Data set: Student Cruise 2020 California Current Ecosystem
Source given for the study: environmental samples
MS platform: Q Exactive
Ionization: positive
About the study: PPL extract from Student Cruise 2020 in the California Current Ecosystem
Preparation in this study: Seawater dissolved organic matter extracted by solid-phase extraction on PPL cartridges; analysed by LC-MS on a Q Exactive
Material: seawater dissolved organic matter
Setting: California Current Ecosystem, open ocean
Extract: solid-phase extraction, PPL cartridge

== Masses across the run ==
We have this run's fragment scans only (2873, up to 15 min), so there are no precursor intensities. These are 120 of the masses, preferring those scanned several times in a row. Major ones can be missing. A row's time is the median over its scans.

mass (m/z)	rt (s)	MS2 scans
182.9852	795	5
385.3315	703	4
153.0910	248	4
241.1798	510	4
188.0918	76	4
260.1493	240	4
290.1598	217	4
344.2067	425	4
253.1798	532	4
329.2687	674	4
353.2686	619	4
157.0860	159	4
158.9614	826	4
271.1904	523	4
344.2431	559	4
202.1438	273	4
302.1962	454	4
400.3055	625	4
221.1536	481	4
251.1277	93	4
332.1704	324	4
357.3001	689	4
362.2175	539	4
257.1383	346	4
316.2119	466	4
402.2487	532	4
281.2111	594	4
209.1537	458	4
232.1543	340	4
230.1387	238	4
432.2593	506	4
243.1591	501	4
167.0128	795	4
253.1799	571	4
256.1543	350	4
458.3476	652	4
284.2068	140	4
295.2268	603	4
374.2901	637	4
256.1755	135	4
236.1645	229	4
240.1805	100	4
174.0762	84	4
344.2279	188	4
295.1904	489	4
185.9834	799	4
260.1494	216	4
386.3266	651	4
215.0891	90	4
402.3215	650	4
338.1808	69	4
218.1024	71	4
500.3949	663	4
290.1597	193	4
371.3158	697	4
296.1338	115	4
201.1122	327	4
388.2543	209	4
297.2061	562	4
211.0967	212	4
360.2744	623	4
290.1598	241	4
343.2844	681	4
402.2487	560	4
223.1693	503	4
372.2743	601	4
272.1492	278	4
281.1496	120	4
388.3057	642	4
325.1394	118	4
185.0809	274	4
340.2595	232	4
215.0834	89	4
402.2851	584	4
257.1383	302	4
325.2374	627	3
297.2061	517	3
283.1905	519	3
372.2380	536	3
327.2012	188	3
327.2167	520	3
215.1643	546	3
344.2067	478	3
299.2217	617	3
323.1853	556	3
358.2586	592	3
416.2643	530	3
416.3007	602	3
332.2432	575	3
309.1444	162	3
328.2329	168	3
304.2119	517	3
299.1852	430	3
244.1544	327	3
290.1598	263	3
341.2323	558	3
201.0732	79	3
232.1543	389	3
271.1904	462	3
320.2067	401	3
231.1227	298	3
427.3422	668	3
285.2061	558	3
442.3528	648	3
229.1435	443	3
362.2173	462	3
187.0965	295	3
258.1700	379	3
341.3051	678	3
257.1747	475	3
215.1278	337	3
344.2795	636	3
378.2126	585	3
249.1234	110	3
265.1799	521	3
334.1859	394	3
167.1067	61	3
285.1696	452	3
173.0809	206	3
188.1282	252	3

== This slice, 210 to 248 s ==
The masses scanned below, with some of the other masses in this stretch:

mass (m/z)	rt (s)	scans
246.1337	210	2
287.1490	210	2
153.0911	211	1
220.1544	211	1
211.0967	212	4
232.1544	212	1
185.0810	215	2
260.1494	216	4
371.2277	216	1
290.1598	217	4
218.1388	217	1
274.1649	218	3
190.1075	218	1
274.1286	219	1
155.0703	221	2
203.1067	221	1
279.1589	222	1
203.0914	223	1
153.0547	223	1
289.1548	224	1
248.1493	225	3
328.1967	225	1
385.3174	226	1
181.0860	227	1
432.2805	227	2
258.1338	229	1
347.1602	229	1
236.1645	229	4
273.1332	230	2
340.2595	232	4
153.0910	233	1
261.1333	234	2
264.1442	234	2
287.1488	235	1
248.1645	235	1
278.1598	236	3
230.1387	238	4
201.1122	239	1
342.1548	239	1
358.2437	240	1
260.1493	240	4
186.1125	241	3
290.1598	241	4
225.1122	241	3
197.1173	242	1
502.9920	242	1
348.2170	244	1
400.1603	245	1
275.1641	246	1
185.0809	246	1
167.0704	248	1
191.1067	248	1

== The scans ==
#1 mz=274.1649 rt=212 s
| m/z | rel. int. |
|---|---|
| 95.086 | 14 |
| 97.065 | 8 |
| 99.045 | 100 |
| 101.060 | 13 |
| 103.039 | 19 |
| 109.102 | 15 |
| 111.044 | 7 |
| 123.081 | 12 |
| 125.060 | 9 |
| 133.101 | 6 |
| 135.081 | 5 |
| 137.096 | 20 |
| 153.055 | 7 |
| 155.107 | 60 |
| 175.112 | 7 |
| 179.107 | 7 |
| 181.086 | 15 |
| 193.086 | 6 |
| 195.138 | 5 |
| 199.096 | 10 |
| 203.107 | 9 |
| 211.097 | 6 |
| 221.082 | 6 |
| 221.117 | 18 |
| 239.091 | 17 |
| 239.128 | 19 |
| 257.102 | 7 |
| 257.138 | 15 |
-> C13H24NO5+; most likely C13H20O5 as [M+NH4]+. No structure assigned.

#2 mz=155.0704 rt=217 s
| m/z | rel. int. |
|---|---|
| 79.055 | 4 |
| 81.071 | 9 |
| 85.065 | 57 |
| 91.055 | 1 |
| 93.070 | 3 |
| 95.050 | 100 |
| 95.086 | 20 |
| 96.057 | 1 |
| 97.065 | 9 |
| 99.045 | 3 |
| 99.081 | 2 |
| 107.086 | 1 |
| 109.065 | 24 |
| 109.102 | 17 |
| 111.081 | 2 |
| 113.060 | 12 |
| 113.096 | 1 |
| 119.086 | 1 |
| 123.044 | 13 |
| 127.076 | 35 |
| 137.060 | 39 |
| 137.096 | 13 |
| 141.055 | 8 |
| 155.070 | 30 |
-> The ion is C8H11O3+.

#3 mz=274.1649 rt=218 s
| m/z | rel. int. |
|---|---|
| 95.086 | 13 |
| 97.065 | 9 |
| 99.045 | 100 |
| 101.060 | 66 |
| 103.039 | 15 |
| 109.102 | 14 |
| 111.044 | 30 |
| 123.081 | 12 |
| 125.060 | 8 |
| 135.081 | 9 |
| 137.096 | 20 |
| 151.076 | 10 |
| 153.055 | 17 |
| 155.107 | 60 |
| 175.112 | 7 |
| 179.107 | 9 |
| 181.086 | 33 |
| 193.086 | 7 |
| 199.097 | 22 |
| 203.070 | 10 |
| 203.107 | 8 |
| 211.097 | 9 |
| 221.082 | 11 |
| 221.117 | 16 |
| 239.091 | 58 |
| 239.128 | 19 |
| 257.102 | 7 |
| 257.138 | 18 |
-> The ion is C13H24NO5+.

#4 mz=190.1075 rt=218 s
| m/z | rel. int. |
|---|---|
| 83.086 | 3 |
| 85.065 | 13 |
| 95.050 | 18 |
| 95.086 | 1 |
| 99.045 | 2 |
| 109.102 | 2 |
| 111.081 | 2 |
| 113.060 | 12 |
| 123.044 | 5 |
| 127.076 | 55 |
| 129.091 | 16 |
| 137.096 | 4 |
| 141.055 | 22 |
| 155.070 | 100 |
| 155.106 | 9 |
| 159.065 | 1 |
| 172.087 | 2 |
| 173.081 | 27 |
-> C8H16NO4+; most likely C8H12O4 as [M+NH4]+. No structure assigned.
Chance of each structure for C8H12O4 [M+NH4]+:
  methyl 5,5-dimethyl-2-oxooxolane-3-carboxylate, COC(=O)C1CC(C)(C)OC1=O 0.12
  methyl (2R,3R)-2,3-dimethyl-5-oxooxolane-2-carboxylate, COC(=O)C1(C)OC(=O)CC1C 0.03
  something else 0.85

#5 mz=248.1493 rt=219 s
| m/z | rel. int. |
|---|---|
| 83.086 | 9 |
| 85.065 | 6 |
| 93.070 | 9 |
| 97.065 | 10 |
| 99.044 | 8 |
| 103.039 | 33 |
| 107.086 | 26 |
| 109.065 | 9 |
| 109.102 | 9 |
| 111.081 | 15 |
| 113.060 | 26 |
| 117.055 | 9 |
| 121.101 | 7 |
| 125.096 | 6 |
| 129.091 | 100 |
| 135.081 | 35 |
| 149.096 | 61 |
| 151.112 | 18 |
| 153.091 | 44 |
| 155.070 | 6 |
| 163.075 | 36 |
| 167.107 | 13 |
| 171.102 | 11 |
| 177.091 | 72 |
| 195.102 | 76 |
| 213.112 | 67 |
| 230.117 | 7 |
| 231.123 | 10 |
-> C11H22NO5+; most likely C11H18O5 as [M+NH4]+. No structure assigned.

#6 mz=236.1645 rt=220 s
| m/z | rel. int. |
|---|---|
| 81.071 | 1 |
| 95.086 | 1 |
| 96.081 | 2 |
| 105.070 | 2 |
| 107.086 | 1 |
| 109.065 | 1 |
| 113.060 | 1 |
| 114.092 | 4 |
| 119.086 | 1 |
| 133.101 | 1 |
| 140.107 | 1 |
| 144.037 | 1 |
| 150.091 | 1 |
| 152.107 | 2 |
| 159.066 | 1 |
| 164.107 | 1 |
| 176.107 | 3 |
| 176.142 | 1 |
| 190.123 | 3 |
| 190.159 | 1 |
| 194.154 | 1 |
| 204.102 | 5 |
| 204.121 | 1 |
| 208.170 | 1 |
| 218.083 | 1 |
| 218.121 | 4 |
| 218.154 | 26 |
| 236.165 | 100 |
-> The ion is C14H22NO2+.

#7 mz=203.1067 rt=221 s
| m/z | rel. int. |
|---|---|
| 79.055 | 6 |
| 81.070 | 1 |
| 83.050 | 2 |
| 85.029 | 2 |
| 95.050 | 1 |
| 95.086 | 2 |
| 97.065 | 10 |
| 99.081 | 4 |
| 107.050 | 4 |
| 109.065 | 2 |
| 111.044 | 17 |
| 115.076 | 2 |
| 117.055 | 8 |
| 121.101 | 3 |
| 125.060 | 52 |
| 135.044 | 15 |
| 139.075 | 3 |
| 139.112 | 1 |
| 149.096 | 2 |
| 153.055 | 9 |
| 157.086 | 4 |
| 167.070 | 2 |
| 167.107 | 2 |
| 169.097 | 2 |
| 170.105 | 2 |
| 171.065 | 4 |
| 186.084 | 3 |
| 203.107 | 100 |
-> Precursor loses C5H8 to 135.044, C6H6 to 125.060. Fragment formulas: 135.044 C8H7O2+, 125.060 C7H9O2+, 111.044 C6H7O2+. C13H15O2+; most likely C13H14O2 as [M+H]+. No structure assigned.

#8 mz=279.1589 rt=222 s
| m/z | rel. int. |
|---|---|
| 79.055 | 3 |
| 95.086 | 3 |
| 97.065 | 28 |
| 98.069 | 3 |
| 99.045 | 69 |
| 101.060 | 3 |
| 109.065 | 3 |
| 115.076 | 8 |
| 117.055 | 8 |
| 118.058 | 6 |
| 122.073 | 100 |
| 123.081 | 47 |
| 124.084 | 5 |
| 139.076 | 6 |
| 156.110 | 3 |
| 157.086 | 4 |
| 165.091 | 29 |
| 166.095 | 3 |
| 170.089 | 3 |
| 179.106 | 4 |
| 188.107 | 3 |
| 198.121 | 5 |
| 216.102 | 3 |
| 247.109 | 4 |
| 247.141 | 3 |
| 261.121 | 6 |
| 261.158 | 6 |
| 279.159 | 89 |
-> Assigned ions: 165.091 C10H13O2+, 99.045 C5H7O2+, 97.065 C6H9O+. The ion is C16H23O4+.

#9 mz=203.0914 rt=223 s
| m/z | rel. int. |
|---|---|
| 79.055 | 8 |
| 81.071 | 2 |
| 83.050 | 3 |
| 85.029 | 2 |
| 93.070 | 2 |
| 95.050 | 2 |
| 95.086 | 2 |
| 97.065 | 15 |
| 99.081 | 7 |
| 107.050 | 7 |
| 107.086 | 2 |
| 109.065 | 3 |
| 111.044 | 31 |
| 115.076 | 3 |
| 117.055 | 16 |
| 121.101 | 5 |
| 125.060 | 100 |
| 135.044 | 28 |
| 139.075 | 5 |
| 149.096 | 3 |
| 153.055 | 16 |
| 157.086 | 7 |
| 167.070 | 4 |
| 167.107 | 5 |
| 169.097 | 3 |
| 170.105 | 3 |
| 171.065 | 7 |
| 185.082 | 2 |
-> Fragments: 153.055 C8H9O3+, 135.044 C8H7O2+, 125.060 C7H9O2+, 117.055 C5H9O3+, 111.044 C6H7O2+, 97.065 C6H9O+. C9H15O5+; most likely C9H14O5 as [M+H]+. No structure assigned.

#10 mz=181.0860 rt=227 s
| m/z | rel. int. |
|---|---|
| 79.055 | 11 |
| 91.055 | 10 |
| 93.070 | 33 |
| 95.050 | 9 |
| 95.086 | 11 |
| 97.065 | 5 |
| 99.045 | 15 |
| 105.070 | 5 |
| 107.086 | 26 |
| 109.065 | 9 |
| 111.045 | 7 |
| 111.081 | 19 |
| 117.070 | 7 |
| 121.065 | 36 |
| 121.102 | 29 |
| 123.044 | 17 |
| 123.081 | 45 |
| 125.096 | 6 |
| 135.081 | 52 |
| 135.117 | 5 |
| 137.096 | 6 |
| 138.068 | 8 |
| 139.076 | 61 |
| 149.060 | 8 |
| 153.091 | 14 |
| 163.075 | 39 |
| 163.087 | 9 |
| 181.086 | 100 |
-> Fragment formulas: 163.075 C10H11O2+, 139.076 C8H11O2+. The ion is C10H13O3+.

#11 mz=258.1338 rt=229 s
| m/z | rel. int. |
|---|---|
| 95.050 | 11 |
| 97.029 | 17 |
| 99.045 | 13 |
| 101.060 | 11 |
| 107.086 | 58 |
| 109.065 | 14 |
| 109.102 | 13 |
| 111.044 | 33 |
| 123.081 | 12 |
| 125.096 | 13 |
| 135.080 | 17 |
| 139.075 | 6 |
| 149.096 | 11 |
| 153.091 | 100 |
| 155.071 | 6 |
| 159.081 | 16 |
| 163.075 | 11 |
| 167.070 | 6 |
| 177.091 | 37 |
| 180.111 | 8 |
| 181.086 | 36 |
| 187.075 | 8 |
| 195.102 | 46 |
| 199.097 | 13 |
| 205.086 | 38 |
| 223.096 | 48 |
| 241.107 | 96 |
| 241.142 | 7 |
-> The ion is C12H20NO5+.

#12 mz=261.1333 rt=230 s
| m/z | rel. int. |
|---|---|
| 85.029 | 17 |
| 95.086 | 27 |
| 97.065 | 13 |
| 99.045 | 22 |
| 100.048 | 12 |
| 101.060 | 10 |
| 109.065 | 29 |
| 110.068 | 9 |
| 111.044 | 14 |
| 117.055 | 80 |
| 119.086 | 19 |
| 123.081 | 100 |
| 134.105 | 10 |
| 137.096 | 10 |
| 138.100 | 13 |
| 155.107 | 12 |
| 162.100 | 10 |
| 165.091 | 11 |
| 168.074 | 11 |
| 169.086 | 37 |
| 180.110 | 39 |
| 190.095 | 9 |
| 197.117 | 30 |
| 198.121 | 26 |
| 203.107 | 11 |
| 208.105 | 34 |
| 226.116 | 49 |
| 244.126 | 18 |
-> Precursor loses CH2O2 + H2O to 197.117. C12H21O6+; most likely C12H20O6 as [M+H]+. No structure assigned.

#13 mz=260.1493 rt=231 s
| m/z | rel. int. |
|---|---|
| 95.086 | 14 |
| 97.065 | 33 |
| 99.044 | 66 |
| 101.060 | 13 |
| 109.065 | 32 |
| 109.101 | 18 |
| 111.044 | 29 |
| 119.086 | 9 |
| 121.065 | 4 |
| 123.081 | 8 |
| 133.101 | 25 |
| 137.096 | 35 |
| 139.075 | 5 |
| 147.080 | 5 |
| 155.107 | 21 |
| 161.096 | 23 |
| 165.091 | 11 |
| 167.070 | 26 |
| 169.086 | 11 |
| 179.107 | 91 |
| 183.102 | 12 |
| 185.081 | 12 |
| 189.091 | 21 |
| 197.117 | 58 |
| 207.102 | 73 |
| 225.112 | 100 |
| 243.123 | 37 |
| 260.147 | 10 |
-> C12H22NO5+; most likely C12H18O5 as [M+NH4]+. No structure assigned.

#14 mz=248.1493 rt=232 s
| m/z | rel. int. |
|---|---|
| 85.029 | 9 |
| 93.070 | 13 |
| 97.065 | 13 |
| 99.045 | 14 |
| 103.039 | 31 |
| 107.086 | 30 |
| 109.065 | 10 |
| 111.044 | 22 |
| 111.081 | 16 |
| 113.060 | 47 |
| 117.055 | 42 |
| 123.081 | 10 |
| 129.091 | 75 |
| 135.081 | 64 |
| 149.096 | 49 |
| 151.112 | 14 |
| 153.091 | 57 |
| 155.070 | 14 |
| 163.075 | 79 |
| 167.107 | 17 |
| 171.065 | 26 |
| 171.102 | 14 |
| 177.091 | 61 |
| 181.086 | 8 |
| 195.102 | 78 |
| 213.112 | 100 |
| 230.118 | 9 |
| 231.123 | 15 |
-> C11H22NO5+; most likely C11H18O5 as [M+NH4]+. No structure assigned.

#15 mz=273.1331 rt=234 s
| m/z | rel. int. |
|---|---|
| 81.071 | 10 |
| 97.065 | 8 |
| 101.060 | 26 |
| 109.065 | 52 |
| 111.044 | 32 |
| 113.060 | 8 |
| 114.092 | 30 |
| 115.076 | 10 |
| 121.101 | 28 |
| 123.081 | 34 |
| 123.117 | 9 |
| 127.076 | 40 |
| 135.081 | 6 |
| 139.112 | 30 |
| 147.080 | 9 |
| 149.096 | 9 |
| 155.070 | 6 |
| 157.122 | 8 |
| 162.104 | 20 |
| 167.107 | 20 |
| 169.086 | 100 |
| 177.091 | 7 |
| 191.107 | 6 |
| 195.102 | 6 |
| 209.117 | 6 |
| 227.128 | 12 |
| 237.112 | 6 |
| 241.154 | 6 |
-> Precursor loses CH2O2 to 227.128, C6H10O4 to 127.076. Fragment formulas: 169.086 C9H13O3+, 127.076 C7H11O2+, 109.065 C7H9O+. C13H21O6+; most likely C13H20O6 as [M+H]+. No structure assigned.

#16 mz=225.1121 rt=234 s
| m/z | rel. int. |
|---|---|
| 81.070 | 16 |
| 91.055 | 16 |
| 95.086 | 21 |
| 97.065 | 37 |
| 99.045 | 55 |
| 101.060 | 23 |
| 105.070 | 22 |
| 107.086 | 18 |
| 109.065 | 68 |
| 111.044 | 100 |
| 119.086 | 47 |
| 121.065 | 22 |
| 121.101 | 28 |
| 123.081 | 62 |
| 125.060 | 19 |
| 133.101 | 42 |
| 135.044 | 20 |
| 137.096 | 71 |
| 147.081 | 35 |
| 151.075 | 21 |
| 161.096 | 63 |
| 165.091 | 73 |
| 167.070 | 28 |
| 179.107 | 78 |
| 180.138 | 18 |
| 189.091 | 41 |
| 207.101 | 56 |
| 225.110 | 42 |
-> Fragments: 179.107 C11H15O2+, 111.044 C6H7O2+. The ion is C12H17O4+.

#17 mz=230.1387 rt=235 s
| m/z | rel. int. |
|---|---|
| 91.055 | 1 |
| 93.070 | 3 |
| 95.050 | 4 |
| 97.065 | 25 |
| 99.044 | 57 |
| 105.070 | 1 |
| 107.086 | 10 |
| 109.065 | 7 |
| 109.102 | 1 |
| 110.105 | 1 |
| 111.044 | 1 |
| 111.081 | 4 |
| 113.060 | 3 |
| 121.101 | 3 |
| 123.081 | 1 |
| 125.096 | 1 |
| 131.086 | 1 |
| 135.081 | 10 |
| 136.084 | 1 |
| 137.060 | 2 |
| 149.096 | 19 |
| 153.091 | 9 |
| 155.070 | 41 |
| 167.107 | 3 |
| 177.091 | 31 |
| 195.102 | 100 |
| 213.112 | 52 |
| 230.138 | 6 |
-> The ion is C11H20NO4+.

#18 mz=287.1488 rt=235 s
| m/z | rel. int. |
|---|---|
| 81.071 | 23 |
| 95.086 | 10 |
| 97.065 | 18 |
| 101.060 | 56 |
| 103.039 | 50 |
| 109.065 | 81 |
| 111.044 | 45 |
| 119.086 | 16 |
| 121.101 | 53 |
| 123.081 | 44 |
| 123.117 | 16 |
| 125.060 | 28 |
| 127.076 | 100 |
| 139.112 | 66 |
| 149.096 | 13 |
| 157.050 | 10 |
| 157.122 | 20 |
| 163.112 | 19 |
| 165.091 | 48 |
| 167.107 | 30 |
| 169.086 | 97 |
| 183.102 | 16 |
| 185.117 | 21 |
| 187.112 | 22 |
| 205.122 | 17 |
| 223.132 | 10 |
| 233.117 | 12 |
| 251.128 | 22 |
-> The ion is C14H23O6+.

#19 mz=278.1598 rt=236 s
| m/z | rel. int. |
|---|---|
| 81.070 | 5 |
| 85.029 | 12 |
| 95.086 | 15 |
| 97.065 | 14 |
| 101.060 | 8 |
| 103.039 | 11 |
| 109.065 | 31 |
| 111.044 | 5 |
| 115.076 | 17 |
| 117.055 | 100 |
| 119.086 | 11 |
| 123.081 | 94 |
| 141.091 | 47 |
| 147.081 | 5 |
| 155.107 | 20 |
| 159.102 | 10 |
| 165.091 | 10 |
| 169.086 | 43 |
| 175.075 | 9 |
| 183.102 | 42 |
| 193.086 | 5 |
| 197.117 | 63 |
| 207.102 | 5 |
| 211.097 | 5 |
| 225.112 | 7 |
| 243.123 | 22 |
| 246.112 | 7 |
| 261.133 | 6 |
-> Appears at about the same time as scan 12, and the two masses fit one molecule, C12H20O6, as [M+H]+ there and [M+NH4]+ here. So this ion is probably C12H24NO6+.

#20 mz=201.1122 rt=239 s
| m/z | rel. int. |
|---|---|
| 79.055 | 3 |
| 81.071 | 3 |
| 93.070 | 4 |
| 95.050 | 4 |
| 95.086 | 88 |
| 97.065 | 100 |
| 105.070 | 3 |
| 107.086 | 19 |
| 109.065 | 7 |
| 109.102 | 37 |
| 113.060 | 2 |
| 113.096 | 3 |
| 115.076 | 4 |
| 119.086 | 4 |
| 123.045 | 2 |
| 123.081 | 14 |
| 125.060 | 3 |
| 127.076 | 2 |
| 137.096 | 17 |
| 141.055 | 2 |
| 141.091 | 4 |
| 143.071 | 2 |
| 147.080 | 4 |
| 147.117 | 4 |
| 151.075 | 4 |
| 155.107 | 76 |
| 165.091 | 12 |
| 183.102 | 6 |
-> Precursor loses 2 H2O to 165.091, CH2O2 to 155.107. C10H17O4+; most likely C10H16O4 as [M+H]+. No structure assigned.

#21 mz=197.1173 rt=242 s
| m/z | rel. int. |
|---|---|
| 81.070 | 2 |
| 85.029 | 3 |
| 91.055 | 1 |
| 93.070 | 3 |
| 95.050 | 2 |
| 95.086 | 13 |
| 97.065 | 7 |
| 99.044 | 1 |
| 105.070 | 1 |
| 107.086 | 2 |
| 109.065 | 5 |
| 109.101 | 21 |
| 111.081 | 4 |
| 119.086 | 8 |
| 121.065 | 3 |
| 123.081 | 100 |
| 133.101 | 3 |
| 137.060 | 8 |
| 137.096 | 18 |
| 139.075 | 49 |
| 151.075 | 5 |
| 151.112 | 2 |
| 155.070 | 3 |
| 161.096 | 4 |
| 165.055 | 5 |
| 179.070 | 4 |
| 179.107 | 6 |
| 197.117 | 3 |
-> The ion is C11H17O3+.

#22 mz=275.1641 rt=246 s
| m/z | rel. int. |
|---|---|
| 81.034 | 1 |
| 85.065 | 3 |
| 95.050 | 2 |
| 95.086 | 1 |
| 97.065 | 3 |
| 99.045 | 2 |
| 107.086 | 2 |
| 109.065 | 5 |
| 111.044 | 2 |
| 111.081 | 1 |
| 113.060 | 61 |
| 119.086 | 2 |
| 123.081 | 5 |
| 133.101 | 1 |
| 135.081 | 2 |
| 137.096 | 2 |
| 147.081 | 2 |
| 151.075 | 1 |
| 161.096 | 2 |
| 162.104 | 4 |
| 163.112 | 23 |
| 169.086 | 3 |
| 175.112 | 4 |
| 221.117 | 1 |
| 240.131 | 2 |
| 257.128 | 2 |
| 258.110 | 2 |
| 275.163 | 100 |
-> Best ion formula, uncertain: C17H23O3+. This spectrum alone may not be enough to confirm it.

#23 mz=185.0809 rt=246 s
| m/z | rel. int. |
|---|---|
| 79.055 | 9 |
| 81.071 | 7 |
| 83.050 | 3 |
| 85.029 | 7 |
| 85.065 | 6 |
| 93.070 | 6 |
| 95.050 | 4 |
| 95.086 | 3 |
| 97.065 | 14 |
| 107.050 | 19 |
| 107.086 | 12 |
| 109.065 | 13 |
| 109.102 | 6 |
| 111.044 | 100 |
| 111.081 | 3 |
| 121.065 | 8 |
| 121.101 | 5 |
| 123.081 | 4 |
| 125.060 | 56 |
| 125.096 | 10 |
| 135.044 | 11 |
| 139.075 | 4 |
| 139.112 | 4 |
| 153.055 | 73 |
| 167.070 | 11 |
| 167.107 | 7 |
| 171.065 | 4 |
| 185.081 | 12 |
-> Assigned ions: 153.055 C8H9O3+, 111.044 C6H7O2+. The ion is C9H13O4+.

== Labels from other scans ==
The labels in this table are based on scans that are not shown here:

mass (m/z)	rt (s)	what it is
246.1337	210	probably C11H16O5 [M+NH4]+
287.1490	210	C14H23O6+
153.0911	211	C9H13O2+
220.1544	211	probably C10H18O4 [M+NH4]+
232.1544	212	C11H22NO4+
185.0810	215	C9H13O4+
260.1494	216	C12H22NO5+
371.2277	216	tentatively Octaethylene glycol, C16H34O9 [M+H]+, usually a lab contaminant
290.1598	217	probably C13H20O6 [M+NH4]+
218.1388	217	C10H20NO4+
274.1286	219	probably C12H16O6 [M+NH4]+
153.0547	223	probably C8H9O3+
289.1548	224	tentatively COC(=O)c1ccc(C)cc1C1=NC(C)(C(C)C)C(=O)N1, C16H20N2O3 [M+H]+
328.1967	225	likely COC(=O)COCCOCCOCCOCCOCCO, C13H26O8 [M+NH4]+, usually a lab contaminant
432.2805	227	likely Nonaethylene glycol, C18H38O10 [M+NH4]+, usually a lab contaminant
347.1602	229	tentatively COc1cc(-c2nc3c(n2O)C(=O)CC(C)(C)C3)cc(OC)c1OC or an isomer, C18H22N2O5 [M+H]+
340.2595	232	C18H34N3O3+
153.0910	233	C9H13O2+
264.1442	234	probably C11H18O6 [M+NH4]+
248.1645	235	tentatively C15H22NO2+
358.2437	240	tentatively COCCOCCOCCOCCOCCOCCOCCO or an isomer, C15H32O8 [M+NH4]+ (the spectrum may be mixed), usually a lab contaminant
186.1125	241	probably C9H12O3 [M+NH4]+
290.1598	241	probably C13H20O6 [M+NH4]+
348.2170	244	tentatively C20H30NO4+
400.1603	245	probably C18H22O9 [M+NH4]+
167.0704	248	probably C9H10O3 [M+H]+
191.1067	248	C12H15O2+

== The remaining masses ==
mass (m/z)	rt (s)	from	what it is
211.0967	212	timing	probably [M+H-H2O]+ of the molecule that gives 246.1337 (C11H16O5)
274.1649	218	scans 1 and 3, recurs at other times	probably C13H20O5 [M+NH4]+ (perhaps background, or a peak's tail)
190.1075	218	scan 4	probably C8H12O4 [M+NH4]+
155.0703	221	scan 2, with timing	probably [M+H-H2O]+ of the molecule that gives 190.1075 (C8H12O4)
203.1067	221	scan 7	probably C13H14O2 [M+H]+
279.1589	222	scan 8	C16H23O4+
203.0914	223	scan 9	probably C9H14O5 [M+H]+
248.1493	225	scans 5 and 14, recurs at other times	probably C11H18O5 [M+NH4]+ (perhaps background, or a peak's tail)
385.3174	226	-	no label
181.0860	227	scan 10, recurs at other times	C10H13O3+ (perhaps background, or a peak's tail)
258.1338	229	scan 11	C12H20NO5+
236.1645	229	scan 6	C14H22NO2+
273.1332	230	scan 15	probably C13H20O6 [M+H]+
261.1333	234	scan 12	probably C12H20O6 [M+H]+
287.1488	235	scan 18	C14H23O6+
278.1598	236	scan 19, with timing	probably [M+NH4]+ of the molecule that gives 261.1333 (C12H20O6)
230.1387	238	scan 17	C11H20NO4+
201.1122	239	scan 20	probably C10H16O4 [M+H]+
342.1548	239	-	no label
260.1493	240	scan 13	probably C12H18O5 [M+NH4]+
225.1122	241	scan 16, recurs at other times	C12H17O4+ (perhaps background, or a peak's tail)
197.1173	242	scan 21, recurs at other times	C11H17O3+ (perhaps background, or a peak's tail)
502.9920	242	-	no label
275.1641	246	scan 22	tentatively C17H23O3+
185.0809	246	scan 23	C9H13O4+

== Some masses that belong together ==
- At 210 s, 2 masses probably come from one molecule, C11H16O5: 246.1337 [M+NH4]+ and 211.0967 [M+H-H2O]+.
- At 218 s, 2 masses probably come from one molecule, C8H12O4: 190.1075 [M+NH4]+ and 155.0703 [M+H-H2O]+.
- At 234 s, 2 masses probably come from one molecule, C12H20O6: 261.1333 [M+H]+ and 278.1598 [M+NH4]+.